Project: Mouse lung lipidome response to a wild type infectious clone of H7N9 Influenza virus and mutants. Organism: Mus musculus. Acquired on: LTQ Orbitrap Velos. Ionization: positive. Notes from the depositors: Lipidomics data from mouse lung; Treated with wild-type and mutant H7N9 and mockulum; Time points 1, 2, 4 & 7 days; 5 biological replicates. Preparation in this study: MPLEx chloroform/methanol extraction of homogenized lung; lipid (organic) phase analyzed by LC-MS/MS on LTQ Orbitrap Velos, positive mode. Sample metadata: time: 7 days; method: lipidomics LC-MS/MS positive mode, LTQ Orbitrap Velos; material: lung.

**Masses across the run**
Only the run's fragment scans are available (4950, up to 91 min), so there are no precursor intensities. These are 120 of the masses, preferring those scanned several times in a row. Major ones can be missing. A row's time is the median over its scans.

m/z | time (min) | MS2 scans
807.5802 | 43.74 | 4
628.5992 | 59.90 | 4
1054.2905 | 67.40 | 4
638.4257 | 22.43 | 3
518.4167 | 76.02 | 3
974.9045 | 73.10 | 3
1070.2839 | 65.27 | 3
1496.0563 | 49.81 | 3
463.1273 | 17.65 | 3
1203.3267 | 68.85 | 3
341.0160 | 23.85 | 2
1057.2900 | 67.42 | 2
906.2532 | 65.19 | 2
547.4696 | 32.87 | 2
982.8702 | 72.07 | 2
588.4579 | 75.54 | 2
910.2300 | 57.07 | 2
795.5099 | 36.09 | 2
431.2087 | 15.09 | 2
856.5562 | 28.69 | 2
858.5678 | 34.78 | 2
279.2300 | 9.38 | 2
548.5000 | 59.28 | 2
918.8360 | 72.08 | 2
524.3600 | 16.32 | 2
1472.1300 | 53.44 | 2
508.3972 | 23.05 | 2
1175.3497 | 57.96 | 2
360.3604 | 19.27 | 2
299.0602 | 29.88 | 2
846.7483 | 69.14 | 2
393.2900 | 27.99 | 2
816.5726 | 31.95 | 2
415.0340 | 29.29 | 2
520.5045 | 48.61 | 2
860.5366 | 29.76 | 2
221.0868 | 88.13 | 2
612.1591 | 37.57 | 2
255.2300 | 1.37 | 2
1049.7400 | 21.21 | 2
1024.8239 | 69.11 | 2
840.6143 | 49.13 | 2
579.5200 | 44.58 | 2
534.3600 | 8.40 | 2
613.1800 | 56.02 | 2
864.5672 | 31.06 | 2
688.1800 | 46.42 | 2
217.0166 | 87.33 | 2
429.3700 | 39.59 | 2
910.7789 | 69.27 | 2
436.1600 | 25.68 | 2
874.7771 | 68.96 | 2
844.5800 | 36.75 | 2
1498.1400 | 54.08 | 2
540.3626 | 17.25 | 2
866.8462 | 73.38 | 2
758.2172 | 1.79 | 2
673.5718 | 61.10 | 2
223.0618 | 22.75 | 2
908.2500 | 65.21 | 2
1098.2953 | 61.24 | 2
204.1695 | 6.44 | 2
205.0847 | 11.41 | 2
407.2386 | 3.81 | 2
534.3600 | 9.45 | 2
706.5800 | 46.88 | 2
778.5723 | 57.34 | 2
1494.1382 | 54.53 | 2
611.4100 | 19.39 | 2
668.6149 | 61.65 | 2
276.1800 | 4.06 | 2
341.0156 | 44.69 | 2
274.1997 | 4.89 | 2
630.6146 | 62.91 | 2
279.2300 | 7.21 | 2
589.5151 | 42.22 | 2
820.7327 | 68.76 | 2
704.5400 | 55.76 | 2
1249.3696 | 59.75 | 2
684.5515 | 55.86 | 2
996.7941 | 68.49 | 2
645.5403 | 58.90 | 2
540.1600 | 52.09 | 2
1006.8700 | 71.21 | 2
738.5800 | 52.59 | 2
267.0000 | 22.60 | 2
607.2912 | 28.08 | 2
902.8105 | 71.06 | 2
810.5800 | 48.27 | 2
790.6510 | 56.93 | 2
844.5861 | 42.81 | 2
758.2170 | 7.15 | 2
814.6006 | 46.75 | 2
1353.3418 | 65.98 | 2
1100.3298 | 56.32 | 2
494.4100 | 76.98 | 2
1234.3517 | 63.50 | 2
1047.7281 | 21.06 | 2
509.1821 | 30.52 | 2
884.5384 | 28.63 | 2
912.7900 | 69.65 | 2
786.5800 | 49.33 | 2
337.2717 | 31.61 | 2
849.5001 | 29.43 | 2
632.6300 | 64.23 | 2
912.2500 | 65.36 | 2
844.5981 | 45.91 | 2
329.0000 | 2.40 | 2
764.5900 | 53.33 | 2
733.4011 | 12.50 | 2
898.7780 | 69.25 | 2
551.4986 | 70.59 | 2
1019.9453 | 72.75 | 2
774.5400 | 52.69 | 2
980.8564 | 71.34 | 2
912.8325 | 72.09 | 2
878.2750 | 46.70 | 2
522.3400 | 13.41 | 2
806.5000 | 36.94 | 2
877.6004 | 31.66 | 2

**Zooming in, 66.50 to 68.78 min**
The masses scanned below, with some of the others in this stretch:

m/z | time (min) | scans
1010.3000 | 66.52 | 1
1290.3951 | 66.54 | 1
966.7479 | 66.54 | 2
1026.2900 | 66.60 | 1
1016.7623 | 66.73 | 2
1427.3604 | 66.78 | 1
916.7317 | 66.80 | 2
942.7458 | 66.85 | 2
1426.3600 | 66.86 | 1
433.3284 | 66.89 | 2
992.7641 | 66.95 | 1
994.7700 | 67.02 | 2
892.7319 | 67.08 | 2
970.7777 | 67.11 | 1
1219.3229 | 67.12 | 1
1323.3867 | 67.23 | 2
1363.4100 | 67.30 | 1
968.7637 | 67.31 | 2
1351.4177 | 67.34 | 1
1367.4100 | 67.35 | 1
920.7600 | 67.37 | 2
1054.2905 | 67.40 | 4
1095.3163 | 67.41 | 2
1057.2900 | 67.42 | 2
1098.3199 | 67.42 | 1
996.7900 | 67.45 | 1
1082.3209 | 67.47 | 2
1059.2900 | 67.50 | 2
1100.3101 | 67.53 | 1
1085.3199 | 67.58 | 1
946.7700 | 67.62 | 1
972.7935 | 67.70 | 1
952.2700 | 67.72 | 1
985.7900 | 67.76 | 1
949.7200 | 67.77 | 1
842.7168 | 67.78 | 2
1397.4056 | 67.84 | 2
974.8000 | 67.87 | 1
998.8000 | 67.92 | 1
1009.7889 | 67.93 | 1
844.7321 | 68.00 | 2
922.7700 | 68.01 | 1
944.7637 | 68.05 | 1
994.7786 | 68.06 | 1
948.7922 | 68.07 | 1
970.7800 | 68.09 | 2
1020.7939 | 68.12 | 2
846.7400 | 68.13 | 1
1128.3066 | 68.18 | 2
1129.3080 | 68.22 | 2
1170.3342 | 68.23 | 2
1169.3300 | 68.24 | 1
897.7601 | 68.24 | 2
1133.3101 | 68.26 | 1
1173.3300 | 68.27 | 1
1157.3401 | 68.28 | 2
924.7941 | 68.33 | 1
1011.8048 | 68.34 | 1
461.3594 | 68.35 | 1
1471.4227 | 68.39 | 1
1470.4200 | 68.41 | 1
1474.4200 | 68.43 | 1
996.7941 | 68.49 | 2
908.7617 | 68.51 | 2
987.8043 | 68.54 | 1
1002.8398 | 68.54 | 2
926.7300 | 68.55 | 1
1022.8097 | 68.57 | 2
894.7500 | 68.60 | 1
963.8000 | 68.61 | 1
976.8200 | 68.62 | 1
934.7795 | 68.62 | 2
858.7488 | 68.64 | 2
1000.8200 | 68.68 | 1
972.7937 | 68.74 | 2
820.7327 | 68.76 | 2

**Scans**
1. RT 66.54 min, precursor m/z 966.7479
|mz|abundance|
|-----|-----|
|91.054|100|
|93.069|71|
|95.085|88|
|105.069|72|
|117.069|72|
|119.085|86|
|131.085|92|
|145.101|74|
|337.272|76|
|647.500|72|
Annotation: Likely formula C63H96O6 ([M+NH4]+, ion C63H100NO6+).
Peak formulas, by exact mass: 647.500: C43H67O4+ | 337.272: C21H37O3+ | 145.101: C11H13+ | 131.085: C10H11+ | 119.085: C9H11+ | 117.069: C9H9+ | 105.069: C8H9+ | 95.085: C7H11+ | 93.069: C7H9+ | 91.054: C7H7+

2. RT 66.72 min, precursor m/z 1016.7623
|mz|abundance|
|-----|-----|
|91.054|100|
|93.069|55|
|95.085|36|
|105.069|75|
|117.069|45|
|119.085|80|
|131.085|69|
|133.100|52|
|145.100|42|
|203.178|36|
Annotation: Likely formula C67H98O6 ([M+NH4]+, ion C67H102NO6+). Class: Glycerolipids.
Peak formulas, by exact mass: 203.178: C15H23+ | 145.100: C11H13+ | 133.100: C10H13+ | 131.085: C10H11+ | 119.085: C9H11+ | 117.069: C9H9+ | 105.069: C8H9+ | 95.085: C7H11+ | 93.069: C7H9+ | 91.054: C7H7+

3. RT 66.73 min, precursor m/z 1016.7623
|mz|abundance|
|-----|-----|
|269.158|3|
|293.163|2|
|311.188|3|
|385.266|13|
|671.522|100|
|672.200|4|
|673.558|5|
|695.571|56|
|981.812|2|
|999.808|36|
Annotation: Likely formula C67H98O6 ([M+NH4]+, ion C67H102NO6+). Class: Glycerolipids. A better scan would help confirm this.
Peak formulas, by exact mass: 695.571: C49H75O2+ | 671.522: C42H71O6+

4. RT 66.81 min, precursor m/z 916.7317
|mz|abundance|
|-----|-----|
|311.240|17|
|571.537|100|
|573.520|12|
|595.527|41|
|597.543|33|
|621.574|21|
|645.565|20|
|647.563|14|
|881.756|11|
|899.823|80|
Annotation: Ion formula probably C59H98NO6+.

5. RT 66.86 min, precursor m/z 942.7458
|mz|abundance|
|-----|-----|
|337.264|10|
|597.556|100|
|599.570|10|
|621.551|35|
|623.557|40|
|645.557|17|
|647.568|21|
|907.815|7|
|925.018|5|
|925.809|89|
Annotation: Likely formula C61H96O6 ([M+NH4]+, ion C61H100NO6+). Class: Glycerolipids. A better scan would help confirm this.
Peak formulas, by exact mass: 645.557: C45H73O2+ | 623.557: C39H75O5+ | 599.570: C41H75O2+ | 597.556: C41H73O2+

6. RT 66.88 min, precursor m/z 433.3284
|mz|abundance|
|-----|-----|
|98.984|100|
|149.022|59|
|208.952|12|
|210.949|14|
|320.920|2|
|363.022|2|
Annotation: Ion formula probably C27H45O4+. Some main peaks are unassigned, so the spectrum may be mixed.

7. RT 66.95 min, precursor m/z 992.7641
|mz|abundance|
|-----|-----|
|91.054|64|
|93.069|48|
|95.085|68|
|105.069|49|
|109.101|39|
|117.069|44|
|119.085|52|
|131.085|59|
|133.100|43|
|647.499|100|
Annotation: Lipid: TG 62:14 (C65H98O6, [M+NH4]+).
Peak formulas, by exact mass: 647.499: C43H67O4+ | 133.100: C10H13+ | 131.085: C10H11+ | 119.085: C9H11+ | 117.069: C9H9+ | 109.101: C8H13+ | 105.069: C8H9+ | 95.085: C7H11+ | 93.069: C7H9+ | 91.054: C7H7+

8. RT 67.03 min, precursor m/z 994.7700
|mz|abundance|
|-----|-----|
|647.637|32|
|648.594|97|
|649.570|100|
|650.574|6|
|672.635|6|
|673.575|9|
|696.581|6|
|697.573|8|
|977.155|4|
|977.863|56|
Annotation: Ion formula probably C65H102NO6+. What was isolated is the M+2 isotope of that ion.

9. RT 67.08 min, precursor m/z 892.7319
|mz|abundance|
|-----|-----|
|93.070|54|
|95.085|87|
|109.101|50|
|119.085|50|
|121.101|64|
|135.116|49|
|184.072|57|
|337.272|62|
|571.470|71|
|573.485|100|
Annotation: triacylglycerol; TG 54:8; C57H94O6; [M+NH4]+. Sum composition; the individual chains are not resolved.
Peak formulas, by exact mass: 573.485: C37H65O4+ | 571.470: C37H63O4+ | 337.272: C21H37O3+ | 135.116: C10H15+ | 121.101: C9H13+ | 119.085: C9H11+ | 109.101: C8H13+ | 95.085: C7H11+ | 93.070: C7H9+

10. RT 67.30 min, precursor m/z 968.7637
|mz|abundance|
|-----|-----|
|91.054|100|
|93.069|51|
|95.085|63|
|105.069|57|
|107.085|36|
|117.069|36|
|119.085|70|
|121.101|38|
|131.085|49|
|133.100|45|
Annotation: Likely formula C63H98O6 ([M+NH4]+, ion C63H102NO6+). Class: Glycerolipids.
Peak formulas, by exact mass: 133.100: C10H13+ | 131.085: C10H11+ | 121.101: C9H13+ | 119.085: C9H11+ | 117.069: C9H9+ | 107.085: C8H11+ | 105.069: C8H9+ | 95.085: C7H11+ | 93.069: C7H9+ | 91.054: C7H7+

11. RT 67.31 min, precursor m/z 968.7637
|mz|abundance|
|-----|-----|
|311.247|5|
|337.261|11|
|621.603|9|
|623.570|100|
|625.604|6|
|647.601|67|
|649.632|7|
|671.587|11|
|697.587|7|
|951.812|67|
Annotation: Ion formula probably C63H102NO6+.

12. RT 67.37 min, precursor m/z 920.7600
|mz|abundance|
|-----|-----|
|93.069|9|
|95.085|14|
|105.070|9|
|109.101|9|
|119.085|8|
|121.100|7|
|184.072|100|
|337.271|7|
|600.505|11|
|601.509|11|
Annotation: By mass alone: 121.100 C9H13+, 119.085 C9H11+, 109.101 C8H13+, 105.070 C8H9+, 95.085 C7H11+, 93.069 C7H9+. Formula: undetermined. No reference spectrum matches.

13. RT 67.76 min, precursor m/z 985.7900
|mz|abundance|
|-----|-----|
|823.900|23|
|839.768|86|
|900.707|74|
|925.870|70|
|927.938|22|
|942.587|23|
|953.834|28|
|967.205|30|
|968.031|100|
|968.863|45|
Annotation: Ion formula probably C63H105N2O6+. This ion alone may not settle the call.

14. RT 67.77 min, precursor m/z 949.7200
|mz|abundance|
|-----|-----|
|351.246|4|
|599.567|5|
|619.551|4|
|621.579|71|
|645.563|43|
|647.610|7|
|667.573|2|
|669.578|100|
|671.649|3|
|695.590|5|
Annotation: Ion formula probably C61H98NaO6+.
Peak formulas, by exact mass: 695.590: C44H80NaO4+ | 621.579: C40H77O4+

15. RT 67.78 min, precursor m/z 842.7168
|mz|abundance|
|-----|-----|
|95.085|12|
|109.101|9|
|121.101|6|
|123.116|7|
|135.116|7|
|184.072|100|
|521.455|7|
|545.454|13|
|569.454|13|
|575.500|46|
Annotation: [M+NH4]+ of TG 50:5, C53H92O6 (rule-based lipid annotation).
Peak formulas, by exact mass: 575.500: C37H67O4+ | 569.454: C37H61O4+ | 545.454: C35H61O4+ | 521.455: C33H61O4+ | 135.116: C10H15+ | 123.116: C9H15+ | 121.101: C9H13+ | 109.101: C8H13+ | 95.085: C7H11+

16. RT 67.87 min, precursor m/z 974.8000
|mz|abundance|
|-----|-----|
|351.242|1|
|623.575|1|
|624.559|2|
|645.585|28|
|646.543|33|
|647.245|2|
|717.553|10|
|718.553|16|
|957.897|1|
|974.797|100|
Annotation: Ion formula probably C63H106NO6+. What was isolated is the M+2 isotope of that ion.

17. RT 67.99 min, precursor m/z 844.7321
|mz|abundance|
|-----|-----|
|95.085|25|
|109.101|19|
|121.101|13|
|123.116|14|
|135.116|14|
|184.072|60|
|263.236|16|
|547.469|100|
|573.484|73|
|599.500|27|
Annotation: Lipid: TG 50:4 (C53H94O6, [M+NH4]+). Sum composition; the individual chains are not resolved.
Peak formulas, by exact mass: 599.500: C39H67O4+ | 573.484: C37H65O4+ | 547.469: C35H63O4+ | 263.236: C18H31O+ | 135.116: C10H15+ | 123.116: C9H15+ | 121.101: C9H13+ | 109.101: C8H13+ | 95.085: C7H11+

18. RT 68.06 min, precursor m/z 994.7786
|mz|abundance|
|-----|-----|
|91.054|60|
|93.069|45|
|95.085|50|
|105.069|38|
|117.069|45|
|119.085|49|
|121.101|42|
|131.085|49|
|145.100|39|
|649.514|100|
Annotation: [M+NH4]+ of TG 62:13, C65H100O6 (rule-based lipid annotation).
Peak formulas, by exact mass: 649.514: C43H69O4+ | 145.100: C11H13+ | 131.085: C10H11+ | 121.101: C9H13+ | 119.085: C9H11+ | 117.069: C9H9+ | 105.069: C8H9+ | 95.085: C7H11+ | 93.069: C7H9+ | 91.054: C7H7+

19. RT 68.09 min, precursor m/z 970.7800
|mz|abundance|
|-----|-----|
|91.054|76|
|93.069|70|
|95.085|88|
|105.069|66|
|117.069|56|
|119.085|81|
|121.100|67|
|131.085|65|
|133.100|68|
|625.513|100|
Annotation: triacylglycerol; TG 60:11; C63H100O6; [M+NH4]+.
Peak formulas, by exact mass: 625.513: C41H69O4+ | 133.100: C10H13+ | 131.085: C10H11+ | 121.100: C9H13+ | 119.085: C9H11+ | 117.069: C9H9+ | 105.069: C8H9+ | 95.085: C7H11+ | 93.069: C7H9+ | 91.054: C7H7+

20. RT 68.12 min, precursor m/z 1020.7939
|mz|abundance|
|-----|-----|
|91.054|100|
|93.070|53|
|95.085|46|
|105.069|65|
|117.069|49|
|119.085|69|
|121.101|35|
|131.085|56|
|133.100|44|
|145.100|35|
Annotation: Likely formula C67H102O6 ([M+NH4]+, ion C67H106NO6+).
Peak formulas, by exact mass: 145.100: C11H13+ | 133.100: C10H13+ | 131.085: C10H11+ | 121.101: C9H13+ | 119.085: C9H11+ | 117.069: C9H9+ | 105.069: C8H9+ | 95.085: C7H11+ | 93.070: C7H9+ | 91.054: C7H7+

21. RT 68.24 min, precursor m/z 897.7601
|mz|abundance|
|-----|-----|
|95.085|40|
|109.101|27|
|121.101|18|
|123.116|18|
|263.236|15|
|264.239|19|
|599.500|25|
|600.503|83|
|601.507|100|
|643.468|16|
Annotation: By mass alone: 123.116 C9H15+, 121.101 C9H13+, 109.101 C8H13+, 95.085 C7H11+. Formula: undetermined. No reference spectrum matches. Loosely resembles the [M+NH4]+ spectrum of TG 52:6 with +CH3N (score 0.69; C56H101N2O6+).

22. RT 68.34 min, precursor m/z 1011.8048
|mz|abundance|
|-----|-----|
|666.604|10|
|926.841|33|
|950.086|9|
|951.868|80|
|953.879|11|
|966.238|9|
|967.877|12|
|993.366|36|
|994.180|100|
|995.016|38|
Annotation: Ion formula probably C65H107N2O6+. This ion alone may not settle the call. Some main peaks are unassigned, so the spectrum may be mixed.

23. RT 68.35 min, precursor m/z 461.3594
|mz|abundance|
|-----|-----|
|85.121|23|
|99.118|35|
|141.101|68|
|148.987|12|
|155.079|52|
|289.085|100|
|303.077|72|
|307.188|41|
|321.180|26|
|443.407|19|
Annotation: Composition C29H49O4+; not identified further. A better scan would help confirm this. Some main peaks are unassigned, so the spectrum may be mixed.

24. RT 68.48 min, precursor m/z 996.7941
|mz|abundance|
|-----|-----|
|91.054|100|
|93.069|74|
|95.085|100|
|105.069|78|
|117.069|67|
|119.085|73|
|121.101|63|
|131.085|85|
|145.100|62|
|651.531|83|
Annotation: triacylglycerol; TG 62:12; C65H102O6; [M+NH4]+.
Peak formulas, by exact mass: 651.531: C43H71O4+ | 145.100: C11H13+ | 131.085: C10H11+ | 121.101: C9H13+ | 119.085: C9H11+ | 117.069: C9H9+ | 105.069: C8H9+ | 95.085: C7H11+ | 93.069: C7H9+ | 91.054: C7H7+

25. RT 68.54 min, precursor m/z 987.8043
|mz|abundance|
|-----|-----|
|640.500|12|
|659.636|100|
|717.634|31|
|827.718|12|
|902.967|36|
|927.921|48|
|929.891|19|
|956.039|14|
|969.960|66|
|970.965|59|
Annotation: Ion formula probably C63H107N2O6+. This ion alone may not settle the call.

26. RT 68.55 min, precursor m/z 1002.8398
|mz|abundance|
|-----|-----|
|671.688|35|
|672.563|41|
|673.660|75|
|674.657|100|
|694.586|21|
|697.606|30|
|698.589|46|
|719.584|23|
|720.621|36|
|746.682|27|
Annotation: Ion formula probably C65H112NO6+. Class: Glycerolipids.
Peak formulas, by exact mass: 720.621: C45H84O6+• | 719.584: C47H77NO4+• | 697.606: C46H81O4+ | 694.586: C46H78O4+• | 674.657: C48H84N+ | 673.660: C49H85+ | 672.563: C43H76O5+•

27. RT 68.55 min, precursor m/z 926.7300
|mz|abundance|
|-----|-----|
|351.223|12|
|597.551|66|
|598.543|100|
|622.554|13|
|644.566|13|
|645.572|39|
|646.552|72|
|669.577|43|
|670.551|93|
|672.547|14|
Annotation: A weak lead: PE O-52:7, C57H102NO7P, [M+H-H2O]+. A better scan would help confirm this.
Peak formulas, by exact mass: 672.547: C42H75NO3P+ | 670.551: C39H77NO5P+ | 622.554: C42H72NO2+

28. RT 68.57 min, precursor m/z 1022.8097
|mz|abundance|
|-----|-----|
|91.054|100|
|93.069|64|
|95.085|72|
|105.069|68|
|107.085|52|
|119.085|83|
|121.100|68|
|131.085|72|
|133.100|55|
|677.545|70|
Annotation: Ion formula probably C67H108NO6+.
Peak formulas, by exact mass: 677.545: C45H73O4+ | 133.100: C10H13+ | 131.085: C10H11+ | 121.100: C9H13+ | 119.085: C9H11+ | 107.085: C8H11+ | 105.069: C8H9+ | 95.085: C7H11+ | 93.069: C7H9+ | 91.054: C7H7+

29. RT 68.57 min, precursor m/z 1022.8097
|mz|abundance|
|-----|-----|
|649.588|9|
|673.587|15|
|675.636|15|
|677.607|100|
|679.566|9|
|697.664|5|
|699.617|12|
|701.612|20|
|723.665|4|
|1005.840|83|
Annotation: Ion formula probably C67H108NO6+.

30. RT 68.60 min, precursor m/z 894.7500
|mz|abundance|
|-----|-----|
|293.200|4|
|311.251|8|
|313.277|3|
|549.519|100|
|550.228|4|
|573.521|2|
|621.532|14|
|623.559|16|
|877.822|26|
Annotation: Likely formula C57H96O6 ([M+NH4]+, ion C57H100NO6+). Class: Glycerolipids.
Peak formulas, by exact mass: 623.559: C39H75O5+ | 621.532: C38H71NO5+• | 549.519: C36H69O3+

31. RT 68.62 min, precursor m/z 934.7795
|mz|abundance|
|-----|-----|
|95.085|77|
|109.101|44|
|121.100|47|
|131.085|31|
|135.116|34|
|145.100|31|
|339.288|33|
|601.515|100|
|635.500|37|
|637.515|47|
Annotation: triacylglycerol; TG 57:8; C60H100O6; [M+NH4]+.
Peak formulas, by exact mass: 637.515: C42H69O4+ | 635.500: C42H67O4+ | 601.515: C39H69O4+ | 339.288: C21H39O3+ | 145.100: C11H13+ | 135.116: C10H15+ | 131.085: C10H11+ | 121.100: C9H13+ | 109.101: C8H13+ | 95.085: C7H11+

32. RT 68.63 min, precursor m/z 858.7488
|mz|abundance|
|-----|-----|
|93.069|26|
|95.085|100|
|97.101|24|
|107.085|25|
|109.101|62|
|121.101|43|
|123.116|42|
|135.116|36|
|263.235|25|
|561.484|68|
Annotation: Level 3: TG 51:4 | C54H96O6 | [M+NH4]+.
Peak formulas, by exact mass: 561.484: C36H65O4+ | 263.235: C18H31O+ | 135.116: C10H15+ | 123.116: C9H15+ | 121.101: C9H13+ | 109.101: C8H13+ | 107.085: C8H11+ | 97.101: C7H13+ | 95.085: C7H11+ | 93.069: C7H9+

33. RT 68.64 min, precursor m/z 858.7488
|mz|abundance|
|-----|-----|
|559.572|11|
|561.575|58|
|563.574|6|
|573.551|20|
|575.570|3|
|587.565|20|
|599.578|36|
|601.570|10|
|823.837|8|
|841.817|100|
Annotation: Ion formula probably C54H100NO6+. A better scan would help confirm this. Some main peaks are unassigned, so the spectrum may be mixed.

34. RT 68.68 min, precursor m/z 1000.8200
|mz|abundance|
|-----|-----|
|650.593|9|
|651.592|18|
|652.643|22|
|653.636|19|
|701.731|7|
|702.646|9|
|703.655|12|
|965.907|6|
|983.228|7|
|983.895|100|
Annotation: Ion formula probably C65H108NO6+. What was isolated is the M+2 isotope of that ion.

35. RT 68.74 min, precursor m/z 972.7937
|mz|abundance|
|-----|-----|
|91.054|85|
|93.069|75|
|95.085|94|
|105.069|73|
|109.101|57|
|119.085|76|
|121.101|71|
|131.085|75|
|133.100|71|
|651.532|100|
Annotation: Level 3: TG 60:10 | C63H102O6 | [M+NH4]+.
Peak formulas, by exact mass: 651.532: C43H71O4+ | 133.100: C10H13+ | 131.085: C10H11+ | 121.101: C9H13+ | 119.085: C9H11+ | 109.101: C8H13+ | 105.069: C8H9+ | 95.085: C7H11+ | 93.069: C7H9+ | 91.054: C7H7+

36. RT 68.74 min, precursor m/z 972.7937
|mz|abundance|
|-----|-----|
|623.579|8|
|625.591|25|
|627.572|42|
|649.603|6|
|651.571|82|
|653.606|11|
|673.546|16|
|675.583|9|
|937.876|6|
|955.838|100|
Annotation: Ion formula probably C63H106NO6+.
Peak formulas, by exact mass: 653.606: C41H81O5+ | 627.572: C45H73N+• | 625.591: C43H77O2+

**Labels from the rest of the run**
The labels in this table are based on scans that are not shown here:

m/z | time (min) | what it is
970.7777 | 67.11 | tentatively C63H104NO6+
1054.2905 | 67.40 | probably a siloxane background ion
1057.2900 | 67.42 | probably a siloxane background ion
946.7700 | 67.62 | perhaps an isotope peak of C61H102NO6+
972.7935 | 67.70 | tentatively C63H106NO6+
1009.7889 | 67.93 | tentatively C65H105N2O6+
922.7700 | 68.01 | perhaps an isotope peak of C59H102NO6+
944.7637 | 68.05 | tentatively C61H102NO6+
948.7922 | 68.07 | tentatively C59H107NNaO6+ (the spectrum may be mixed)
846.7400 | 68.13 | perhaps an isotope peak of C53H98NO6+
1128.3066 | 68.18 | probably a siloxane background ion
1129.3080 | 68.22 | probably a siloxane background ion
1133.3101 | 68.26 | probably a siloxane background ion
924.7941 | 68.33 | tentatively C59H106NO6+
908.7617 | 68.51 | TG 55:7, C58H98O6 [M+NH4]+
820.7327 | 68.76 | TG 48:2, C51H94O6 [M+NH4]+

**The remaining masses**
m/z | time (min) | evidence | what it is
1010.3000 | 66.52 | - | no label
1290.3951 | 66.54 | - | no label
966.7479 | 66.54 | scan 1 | probably C63H96O6 [M+NH4]+
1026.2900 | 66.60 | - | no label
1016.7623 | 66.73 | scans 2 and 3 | probably C67H98O6 [M+NH4]+
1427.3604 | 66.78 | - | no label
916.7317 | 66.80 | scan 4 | tentatively C59H98NO6+
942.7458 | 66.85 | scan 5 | probably C61H96O6 [M+NH4]+
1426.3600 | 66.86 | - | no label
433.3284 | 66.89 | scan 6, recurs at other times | tentatively C27H45O4+ (the spectrum may be mixed) (perhaps background, or a peak's tail)
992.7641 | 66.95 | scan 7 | TG 62:14, C65H98O6 [M+NH4]+
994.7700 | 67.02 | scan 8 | perhaps an isotope peak of C65H102NO6+
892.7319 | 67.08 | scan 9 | TG 54:8, C57H94O6 [M+NH4]+
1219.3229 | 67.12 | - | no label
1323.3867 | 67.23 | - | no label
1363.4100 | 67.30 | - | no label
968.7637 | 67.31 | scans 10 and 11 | probably C63H98O6 [M+NH4]+
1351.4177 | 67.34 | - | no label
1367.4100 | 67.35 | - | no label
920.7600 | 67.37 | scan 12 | no label
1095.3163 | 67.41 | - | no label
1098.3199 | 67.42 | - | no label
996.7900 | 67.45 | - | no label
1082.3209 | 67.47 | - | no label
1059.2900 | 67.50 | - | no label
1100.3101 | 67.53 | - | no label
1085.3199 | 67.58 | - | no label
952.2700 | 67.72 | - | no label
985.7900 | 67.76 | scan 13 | tentatively C63H105N2O6+
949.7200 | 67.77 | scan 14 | tentatively C61H98NaO6+
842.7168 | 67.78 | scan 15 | TG 50:5, C53H92O6 [M+NH4]+
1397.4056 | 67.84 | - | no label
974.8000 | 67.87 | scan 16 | perhaps an isotope peak of C63H106NO6+
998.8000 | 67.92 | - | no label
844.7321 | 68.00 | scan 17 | TG 50:4, C53H94O6 [M+NH4]+
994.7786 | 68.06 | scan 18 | TG 62:13, C65H100O6 [M+NH4]+
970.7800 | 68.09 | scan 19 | TG 60:11, C63H100O6 [M+NH4]+
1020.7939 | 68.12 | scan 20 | probably C67H102O6 [M+NH4]+
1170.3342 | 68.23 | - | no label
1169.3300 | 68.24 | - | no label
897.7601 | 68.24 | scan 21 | no label
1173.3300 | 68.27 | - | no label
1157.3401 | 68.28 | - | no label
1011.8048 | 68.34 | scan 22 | tentatively C65H107N2O6+ (the spectrum may be mixed)
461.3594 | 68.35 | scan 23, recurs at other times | probably C29H49O4+ (the spectrum may be mixed) (perhaps background, or a peak's tail)
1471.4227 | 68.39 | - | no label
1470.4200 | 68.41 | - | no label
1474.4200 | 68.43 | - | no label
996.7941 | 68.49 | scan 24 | TG 62:12, C65H102O6 [M+NH4]+
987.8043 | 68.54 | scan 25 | tentatively C63H107N2O6+
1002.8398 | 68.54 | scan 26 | tentatively C65H112NO6+
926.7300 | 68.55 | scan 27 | tentatively PE O-52:7, C57H102NO7P [M+H-H2O]+
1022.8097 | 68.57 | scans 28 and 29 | tentatively C67H108NO6+
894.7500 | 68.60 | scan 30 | probably C57H96O6 [M+NH4]+
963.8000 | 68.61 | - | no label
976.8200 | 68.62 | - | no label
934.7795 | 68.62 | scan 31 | TG 57:8, C60H100O6 [M+NH4]+
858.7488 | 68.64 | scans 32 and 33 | TG 51:4, C54H96O6 [M+NH4]+
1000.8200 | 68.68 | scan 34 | perhaps an isotope peak of C65H108NO6+
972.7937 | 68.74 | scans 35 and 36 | TG 60:10, C63H102O6 [M+NH4]+